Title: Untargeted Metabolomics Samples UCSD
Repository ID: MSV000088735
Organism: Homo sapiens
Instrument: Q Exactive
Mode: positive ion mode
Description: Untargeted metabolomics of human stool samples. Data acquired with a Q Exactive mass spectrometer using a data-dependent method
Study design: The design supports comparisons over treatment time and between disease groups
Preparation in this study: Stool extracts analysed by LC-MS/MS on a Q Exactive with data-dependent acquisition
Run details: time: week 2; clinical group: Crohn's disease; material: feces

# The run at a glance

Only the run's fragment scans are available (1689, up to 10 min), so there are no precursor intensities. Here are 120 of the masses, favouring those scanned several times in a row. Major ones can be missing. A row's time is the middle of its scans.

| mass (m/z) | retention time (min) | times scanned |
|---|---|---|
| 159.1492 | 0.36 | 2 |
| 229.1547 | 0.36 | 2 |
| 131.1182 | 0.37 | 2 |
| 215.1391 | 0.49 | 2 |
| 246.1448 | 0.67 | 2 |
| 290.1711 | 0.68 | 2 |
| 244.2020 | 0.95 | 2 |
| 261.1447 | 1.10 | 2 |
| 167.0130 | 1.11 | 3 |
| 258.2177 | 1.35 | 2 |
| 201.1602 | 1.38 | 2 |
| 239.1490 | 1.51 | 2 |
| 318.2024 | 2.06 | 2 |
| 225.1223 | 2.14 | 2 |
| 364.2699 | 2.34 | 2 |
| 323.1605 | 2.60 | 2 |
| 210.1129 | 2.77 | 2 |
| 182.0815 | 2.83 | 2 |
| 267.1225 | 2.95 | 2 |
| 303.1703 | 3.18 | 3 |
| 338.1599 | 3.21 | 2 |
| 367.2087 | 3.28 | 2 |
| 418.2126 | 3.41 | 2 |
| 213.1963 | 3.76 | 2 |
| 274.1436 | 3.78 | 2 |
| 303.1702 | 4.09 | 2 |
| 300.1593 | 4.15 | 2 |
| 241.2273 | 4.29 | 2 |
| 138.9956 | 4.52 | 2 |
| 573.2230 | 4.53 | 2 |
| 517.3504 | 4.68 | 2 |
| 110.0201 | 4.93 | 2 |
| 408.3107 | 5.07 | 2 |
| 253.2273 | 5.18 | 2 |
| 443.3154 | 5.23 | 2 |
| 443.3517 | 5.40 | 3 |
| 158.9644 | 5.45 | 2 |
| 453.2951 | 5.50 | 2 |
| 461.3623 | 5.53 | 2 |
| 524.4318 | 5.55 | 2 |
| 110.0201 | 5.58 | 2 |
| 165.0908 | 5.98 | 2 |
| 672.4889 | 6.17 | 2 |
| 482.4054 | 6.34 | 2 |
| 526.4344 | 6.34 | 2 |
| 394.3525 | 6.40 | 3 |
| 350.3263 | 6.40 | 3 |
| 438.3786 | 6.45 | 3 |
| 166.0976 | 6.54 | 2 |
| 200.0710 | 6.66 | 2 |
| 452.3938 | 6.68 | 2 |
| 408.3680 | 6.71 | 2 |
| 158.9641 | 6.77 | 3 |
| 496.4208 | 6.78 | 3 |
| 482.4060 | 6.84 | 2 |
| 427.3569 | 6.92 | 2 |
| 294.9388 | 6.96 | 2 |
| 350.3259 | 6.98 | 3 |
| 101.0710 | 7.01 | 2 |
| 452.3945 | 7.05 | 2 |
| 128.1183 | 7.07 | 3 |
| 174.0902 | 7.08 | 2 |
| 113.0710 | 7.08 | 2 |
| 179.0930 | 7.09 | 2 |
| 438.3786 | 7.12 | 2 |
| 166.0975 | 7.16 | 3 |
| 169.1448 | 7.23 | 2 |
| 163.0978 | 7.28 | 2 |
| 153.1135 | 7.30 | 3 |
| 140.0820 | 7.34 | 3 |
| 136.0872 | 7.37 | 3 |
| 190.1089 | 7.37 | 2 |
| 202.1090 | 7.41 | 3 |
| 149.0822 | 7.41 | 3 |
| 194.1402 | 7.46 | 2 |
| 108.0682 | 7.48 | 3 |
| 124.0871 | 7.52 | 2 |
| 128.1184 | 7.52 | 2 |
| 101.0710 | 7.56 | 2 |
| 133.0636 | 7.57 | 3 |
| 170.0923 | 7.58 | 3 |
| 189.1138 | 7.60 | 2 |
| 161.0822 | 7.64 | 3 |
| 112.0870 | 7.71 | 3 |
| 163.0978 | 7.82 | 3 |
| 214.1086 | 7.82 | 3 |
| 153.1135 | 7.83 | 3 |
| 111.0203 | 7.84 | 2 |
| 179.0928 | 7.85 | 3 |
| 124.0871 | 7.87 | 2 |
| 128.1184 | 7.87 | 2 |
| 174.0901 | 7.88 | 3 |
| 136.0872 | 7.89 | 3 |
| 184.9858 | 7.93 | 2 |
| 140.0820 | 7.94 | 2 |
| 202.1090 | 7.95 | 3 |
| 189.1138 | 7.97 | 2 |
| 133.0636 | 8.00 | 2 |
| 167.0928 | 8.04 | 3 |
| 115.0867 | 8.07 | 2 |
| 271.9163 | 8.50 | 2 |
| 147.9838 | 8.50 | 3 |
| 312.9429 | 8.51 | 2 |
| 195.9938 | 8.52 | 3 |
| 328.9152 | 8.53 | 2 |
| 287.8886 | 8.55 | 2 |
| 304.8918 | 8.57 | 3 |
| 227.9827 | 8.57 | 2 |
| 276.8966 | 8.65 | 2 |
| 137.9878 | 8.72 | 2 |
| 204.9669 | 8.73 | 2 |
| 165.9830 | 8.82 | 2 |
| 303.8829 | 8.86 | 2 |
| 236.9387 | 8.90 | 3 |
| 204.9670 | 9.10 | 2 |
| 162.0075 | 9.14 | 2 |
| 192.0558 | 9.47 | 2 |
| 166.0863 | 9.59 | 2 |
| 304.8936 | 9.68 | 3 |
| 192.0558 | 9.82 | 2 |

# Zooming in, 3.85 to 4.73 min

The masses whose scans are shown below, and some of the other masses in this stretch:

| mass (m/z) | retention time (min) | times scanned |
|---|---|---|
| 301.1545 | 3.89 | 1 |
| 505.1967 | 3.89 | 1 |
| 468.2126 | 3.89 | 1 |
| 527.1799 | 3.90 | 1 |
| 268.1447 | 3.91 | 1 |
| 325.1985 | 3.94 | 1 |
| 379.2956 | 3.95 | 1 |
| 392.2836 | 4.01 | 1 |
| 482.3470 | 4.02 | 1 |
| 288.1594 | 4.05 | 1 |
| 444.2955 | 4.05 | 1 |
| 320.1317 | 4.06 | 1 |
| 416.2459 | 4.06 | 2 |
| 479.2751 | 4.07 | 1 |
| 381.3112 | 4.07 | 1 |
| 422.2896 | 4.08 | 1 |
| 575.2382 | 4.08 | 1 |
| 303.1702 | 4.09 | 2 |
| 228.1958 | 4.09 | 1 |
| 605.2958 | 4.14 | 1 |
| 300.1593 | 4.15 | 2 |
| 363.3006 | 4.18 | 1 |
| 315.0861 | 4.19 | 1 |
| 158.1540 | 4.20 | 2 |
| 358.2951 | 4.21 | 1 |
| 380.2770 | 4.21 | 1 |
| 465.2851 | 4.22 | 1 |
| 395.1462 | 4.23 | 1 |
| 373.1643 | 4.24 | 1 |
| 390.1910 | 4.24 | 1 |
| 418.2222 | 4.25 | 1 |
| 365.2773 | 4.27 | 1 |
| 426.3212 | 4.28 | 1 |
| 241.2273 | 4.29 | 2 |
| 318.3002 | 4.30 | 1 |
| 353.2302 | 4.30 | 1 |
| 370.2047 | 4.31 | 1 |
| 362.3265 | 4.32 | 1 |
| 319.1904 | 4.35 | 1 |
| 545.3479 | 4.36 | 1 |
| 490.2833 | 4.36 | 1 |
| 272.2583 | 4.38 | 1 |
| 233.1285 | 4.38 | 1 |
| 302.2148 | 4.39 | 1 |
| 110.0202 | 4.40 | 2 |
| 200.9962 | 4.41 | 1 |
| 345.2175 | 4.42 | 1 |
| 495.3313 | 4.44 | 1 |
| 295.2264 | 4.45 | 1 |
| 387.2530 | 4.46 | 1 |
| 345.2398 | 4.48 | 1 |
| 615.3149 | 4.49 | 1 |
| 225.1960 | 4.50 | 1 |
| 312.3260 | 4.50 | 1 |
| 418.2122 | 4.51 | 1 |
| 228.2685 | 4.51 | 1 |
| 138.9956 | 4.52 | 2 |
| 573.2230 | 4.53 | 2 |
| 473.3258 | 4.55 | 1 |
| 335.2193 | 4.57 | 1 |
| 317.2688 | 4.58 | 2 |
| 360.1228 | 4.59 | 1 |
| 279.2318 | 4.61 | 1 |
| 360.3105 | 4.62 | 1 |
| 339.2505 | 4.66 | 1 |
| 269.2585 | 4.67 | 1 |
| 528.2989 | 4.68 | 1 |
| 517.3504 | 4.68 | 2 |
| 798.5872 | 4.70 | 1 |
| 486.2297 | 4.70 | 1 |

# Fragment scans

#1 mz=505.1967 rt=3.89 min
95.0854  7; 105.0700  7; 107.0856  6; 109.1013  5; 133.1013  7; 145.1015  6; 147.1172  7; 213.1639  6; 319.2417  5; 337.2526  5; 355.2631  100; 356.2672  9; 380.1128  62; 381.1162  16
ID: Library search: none. No formula scored well. Small ions: 147.1172 C11H15+, 133.1013 C10H13+, 107.0856 C8H11+, 105.0700 C8H9+, 95.0854 C7H11+.

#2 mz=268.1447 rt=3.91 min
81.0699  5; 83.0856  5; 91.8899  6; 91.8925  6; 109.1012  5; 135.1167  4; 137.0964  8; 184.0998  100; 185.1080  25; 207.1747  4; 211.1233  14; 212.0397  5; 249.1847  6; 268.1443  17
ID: Tentative composition C16H18N3O+. (p = 0.66)

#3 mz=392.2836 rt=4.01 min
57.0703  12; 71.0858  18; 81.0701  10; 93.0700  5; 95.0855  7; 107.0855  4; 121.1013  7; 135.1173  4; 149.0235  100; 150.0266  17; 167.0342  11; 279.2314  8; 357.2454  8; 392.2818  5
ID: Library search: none. Ranked ion formulas (unconfirmed): C20H42NO4S+ 0.64. Small ions: 121.1013 C9H13+, 95.0855 C7H11+, 81.0701 C6H9+, 71.0858 C5H11+, 57.0703 C4H9+.

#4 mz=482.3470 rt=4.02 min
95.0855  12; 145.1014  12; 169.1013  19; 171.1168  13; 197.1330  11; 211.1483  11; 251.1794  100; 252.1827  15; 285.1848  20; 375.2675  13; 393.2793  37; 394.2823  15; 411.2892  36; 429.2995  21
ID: Likely formula C27H44O6 ([M+NH4]+, ion C27H48NO6+). (p = 0.93) Likely class: Steroids and steroid derivatives.

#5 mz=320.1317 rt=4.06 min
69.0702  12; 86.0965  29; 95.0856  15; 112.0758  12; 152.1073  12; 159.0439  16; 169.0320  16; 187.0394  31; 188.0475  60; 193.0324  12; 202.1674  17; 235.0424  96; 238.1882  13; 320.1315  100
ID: Likely formula C17H21NO3S ([M+H]+, ion C17H22NO3S+). (p = 0.92)

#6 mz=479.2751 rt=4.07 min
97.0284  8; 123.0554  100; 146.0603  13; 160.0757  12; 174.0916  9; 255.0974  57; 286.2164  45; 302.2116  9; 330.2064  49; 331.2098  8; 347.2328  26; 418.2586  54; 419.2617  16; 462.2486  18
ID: Ion formula C25H39N2O7+; adduct and structure open. (p = 0.92)

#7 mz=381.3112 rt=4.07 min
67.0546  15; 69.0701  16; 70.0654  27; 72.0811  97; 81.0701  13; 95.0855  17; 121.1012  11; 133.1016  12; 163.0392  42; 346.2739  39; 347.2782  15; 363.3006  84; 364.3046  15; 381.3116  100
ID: Likely formula C22H40N2O3 ([M+H]+, ion C22H41N2O3+). (p = 0.84).
Possible structures for C22H40N2O3 [M+H]+ (probability):
CCCCCC(O)C=CC1CCC(=O)C1CCCCC(=O)NCCCCN (in silico) 10%
other 90%

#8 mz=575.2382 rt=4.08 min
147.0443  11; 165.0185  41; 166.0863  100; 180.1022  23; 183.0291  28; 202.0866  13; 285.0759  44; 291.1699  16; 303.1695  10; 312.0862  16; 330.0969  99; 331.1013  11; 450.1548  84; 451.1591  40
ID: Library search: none. Ranked ion formulas (unconfirmed): C24H39N4O10S+ 0.22.

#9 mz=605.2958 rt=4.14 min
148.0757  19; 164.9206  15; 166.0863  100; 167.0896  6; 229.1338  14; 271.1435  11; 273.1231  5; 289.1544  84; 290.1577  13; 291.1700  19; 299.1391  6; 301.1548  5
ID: Ion formula C33H41N4O7+; adduct and structure open. (p = 0.92) Likely class: Tetrapyrroles and derivatives.

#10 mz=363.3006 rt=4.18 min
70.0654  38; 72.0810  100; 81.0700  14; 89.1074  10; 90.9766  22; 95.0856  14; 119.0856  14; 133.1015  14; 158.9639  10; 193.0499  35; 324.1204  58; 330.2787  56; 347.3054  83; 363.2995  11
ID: Ion formula C22H39N2O2+; adduct and structure open.

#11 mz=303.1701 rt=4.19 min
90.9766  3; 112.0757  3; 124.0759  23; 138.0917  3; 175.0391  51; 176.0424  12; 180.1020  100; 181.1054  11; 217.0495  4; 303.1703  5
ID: Tentative composition C17H23N2O3+. (p = 0.51).
Possible structures for C17H19NO3 [M+NH4]+ (probability):
Piperine, O=C(C=CC=Cc1ccc2c(c1)OCO2)N1CCCCC1 21%
other 79%

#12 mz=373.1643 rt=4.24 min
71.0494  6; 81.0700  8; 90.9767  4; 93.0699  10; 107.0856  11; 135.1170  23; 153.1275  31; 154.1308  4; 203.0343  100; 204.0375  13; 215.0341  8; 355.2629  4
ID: Likely formula C21H24O6 ([M+H]+, ion C21H25O6+). (p = 0.99). Likely class: Coumarins and derivatives.
Possible structures for C21H24O6 [M+H]+ (probability):
6',7'-Dihydroxybergamottin, CC(=CCOc1c2ccoc2cc2oc(=O)ccc12)CCC(O)C(C)(C)O 47%
CC(=CCOc1c2occc2cc2ccc(=O)oc12)CCC(O)C(C)(C)O 15%
CC(=CCOc1cc(=O)oc2cc3occc3cc12)CCC(O)C(C)(C)O 6%
other 32%

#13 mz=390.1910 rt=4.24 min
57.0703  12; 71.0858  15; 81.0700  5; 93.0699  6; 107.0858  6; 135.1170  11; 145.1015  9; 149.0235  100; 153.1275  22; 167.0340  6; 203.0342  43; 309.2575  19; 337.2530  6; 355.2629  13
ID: Appears at about the same time as scan 12, and together they fit one molecule, C21H24O6, as [M+H]+ there and [M+NH4]+ here. The ion is then C21H28NO6+.
Possible structures for C21H24O6 [M+NH4]+ (probability):
6',7'-Dihydroxybergamottin, CC(=CCOc1c2ccoc2cc2oc(=O)ccc12)CCC(O)C(C)(C)O 47%
CC(=CCOc1c2occc2cc2ccc(=O)oc12)CCC(O)C(C)(C)O 24%
CC(=CCOc1cc(=O)oc2cc3occc3cc12)CCC(O)C(C)(C)O 5%
other 24%

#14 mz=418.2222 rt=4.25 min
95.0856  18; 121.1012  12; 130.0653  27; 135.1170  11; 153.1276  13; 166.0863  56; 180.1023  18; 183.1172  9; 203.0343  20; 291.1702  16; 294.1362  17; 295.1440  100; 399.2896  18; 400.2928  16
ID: Tentative composition C23H32NO6+. (p = 0.53)

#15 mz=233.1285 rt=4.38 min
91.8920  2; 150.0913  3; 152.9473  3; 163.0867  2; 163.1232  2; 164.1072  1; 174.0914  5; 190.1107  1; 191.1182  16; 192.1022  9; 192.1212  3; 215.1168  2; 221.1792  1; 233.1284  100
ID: Ion formula C13H17N2O2+; adduct and structure open. (p = 1.00)

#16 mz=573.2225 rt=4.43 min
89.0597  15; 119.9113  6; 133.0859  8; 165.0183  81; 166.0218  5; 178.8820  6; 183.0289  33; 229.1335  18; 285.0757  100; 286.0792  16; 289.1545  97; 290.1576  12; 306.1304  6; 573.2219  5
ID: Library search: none. Ranked ion formulas (unconfirmed): C32H33N2O8+ 0.23. Small ions: 133.0859 C6H13O3+, 89.0597 C4H9O2+.

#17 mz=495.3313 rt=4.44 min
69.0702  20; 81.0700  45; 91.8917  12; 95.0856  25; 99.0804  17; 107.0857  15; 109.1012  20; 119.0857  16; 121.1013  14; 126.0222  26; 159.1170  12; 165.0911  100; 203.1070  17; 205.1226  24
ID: Tentative composition C28H47O7+. (p = 0.65)

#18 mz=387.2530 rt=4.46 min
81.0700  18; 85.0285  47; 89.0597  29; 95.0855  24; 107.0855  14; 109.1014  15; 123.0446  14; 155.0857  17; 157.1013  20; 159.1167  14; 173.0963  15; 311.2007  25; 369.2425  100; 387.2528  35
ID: Ion formula C24H35O4+; adduct and structure open. (p = 1.00)

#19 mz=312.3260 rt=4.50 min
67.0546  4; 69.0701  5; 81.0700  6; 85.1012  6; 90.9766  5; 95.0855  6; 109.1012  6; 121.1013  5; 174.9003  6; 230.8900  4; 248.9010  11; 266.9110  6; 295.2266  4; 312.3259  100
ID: Tentative composition C20H42NO+. The call may need more than this one scan.

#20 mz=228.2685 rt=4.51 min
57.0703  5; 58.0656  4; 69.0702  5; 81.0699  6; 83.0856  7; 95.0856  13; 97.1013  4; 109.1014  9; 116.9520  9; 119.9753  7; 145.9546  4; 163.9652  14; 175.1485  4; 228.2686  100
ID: Tentative composition C15H34N+.

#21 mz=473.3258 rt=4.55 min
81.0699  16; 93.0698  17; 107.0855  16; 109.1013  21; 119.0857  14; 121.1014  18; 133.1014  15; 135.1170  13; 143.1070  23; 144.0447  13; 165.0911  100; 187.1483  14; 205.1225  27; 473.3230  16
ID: Ion formula C29H45O5+; adduct and structure open. (p = 1.00) Likely class: Prenol lipids.

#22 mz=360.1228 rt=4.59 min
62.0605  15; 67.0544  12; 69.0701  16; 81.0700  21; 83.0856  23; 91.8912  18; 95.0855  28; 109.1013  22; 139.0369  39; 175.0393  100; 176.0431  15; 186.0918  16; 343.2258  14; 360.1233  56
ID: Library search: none. No formula scored well. Small ions: 109.1013 C8H13+, 95.0855 C7H11+, 83.0856 C6H11+, 81.0700 C6H9+, 69.0701 C5H9+.

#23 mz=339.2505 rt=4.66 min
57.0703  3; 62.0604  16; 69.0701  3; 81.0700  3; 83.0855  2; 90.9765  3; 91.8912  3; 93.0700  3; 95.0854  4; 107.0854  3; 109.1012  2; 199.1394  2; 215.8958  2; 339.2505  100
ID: Ion formula C18H36NaO4+; adduct and structure open. Another ion of the same compound would help confirm this.

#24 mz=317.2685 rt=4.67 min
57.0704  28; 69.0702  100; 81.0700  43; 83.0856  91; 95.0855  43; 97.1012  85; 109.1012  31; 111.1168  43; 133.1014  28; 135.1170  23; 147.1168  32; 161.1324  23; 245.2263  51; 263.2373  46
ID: Likely formula C18H36O4 ([M+H]+, ion C18H37O4+). (p = 0.96)

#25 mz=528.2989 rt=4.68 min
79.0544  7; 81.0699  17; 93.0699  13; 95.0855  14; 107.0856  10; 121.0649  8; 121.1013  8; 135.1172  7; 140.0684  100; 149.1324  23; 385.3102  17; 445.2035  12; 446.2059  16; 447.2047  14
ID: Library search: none. No formula scored well. Small ions: 149.1324 C11H17+, 107.0856 C8H11+, 95.0855 C7H11+, 93.0699 C7H9+, 81.0699 C6H9+.

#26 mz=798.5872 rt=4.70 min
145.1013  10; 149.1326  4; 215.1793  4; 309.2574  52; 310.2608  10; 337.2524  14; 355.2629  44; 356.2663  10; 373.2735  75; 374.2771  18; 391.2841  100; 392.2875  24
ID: [2M+NH4]+ of C24H38O4; probably 12-Ketolithocholic acid, CC(CCC(=O)O)C1CCC2C3CCC4CC(O)CCC4(C)C3CC(=O)C12C or a near isomer. (p = 0.74) Likely class: Steroids and steroid derivatives. Another ion of the same compound would help confirm this.

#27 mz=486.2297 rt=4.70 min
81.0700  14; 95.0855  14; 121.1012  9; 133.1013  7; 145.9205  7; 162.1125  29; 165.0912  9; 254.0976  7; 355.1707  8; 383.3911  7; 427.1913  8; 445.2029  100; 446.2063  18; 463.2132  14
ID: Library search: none. Ranked ion formulas (unconfirmed): C18H36N3O12+ 0.22. Small ions: 165.0912 C10H13O2+, 162.1125 C7H16NO3+, 121.1012 C9H13+, 95.0855 C7H11+, 81.0700 C6H9+.

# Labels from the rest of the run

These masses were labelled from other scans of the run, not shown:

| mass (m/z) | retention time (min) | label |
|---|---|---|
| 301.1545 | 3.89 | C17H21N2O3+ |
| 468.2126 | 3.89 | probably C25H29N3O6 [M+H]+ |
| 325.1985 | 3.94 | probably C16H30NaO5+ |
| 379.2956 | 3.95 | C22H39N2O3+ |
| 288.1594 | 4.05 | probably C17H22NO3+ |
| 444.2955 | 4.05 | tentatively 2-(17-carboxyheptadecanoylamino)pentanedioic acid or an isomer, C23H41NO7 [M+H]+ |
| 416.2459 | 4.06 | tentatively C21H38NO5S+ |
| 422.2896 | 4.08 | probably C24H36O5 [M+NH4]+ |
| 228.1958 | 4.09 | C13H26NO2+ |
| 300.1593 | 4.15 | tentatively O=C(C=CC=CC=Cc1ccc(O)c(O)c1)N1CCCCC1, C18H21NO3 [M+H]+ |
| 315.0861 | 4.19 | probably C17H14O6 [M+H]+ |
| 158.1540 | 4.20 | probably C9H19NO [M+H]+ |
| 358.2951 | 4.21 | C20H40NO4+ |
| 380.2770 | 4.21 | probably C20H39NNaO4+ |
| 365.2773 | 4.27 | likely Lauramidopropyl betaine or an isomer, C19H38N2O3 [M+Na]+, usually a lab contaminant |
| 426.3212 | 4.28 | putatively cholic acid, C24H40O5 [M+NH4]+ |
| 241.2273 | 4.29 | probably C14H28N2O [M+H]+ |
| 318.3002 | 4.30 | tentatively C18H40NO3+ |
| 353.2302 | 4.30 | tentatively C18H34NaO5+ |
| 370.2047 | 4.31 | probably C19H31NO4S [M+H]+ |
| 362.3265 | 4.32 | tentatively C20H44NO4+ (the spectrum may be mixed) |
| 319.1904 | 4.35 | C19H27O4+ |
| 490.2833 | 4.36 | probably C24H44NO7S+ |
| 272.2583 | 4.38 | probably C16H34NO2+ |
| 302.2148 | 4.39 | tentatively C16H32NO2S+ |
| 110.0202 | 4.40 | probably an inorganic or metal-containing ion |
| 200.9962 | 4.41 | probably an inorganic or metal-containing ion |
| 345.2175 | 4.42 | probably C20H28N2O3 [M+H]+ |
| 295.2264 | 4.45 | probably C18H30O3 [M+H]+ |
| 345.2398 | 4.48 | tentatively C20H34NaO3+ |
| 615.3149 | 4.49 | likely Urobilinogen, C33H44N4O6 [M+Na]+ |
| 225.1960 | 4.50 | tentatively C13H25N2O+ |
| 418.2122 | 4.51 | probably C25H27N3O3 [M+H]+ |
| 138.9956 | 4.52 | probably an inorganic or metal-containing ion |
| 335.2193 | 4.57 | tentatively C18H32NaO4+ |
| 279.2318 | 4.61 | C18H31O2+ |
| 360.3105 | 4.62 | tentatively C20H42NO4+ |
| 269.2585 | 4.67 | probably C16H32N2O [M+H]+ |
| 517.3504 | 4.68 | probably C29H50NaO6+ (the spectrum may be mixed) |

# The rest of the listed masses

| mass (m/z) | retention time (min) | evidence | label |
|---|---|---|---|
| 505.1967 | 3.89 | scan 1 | unassigned |
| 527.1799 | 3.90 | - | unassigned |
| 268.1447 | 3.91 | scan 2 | tentatively C16H18N3O+ |
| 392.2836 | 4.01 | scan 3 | unassigned |
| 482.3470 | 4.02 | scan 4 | probably C27H44O6 [M+NH4]+ |
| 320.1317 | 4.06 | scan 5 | probably C17H21NO3S [M+H]+ |
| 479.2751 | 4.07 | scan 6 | C25H39N2O7+ |
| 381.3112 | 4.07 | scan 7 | probably C22H40N2O3 [M+H]+ |
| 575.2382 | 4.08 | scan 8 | unassigned |
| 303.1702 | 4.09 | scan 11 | tentatively C17H23N2O3+ |
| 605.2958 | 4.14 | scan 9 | C33H41N4O7+ |
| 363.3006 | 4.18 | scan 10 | probably C22H39N2O2+ |
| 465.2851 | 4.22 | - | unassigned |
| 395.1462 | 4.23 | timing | probably [M+Na]+ of the molecule that gives 373.1643 (C21H24O6) |
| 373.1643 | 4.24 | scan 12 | probably C21H24O6 [M+H]+ |
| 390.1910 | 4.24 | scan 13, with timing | probably [M+NH4]+ of the molecule that gives 373.1643 (C21H24O6) |
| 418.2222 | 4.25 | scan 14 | tentatively C23H32NO6+ |
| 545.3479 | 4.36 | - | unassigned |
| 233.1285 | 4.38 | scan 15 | C13H17N2O2+ |
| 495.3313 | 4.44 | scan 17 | tentatively C28H47O7+ |
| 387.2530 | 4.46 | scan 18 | C24H35O4+ |
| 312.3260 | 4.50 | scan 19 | tentatively C20H42NO+ |
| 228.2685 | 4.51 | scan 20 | tentatively C15H34N+ |
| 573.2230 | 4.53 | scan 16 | unassigned |
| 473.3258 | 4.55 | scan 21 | C29H45O5+ |
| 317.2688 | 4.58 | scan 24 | probably C18H36O4 [M+H]+ |
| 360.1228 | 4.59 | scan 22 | unassigned |
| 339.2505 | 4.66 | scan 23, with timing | probably [M+Na]+ of the molecule that gives 317.2688 (C18H36O4) |
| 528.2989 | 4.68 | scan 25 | unassigned |
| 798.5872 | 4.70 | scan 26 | likely 12-Ketolithocholic acid or an isomer, C24H38O4 [2M+NH4]+ |
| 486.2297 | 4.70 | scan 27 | unassigned |

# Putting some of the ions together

- At 4.24 min, 3 masses probably come from one molecule, C21H24O6: 373.1643 [M+H]+, 395.1462 [M+Na]+ and 390.1910 [M+NH4]+.
- At 4.58 min, 2 masses probably come from one molecule, C18H36O4: 317.2688 [M+H]+ and 339.2505 [M+Na]+.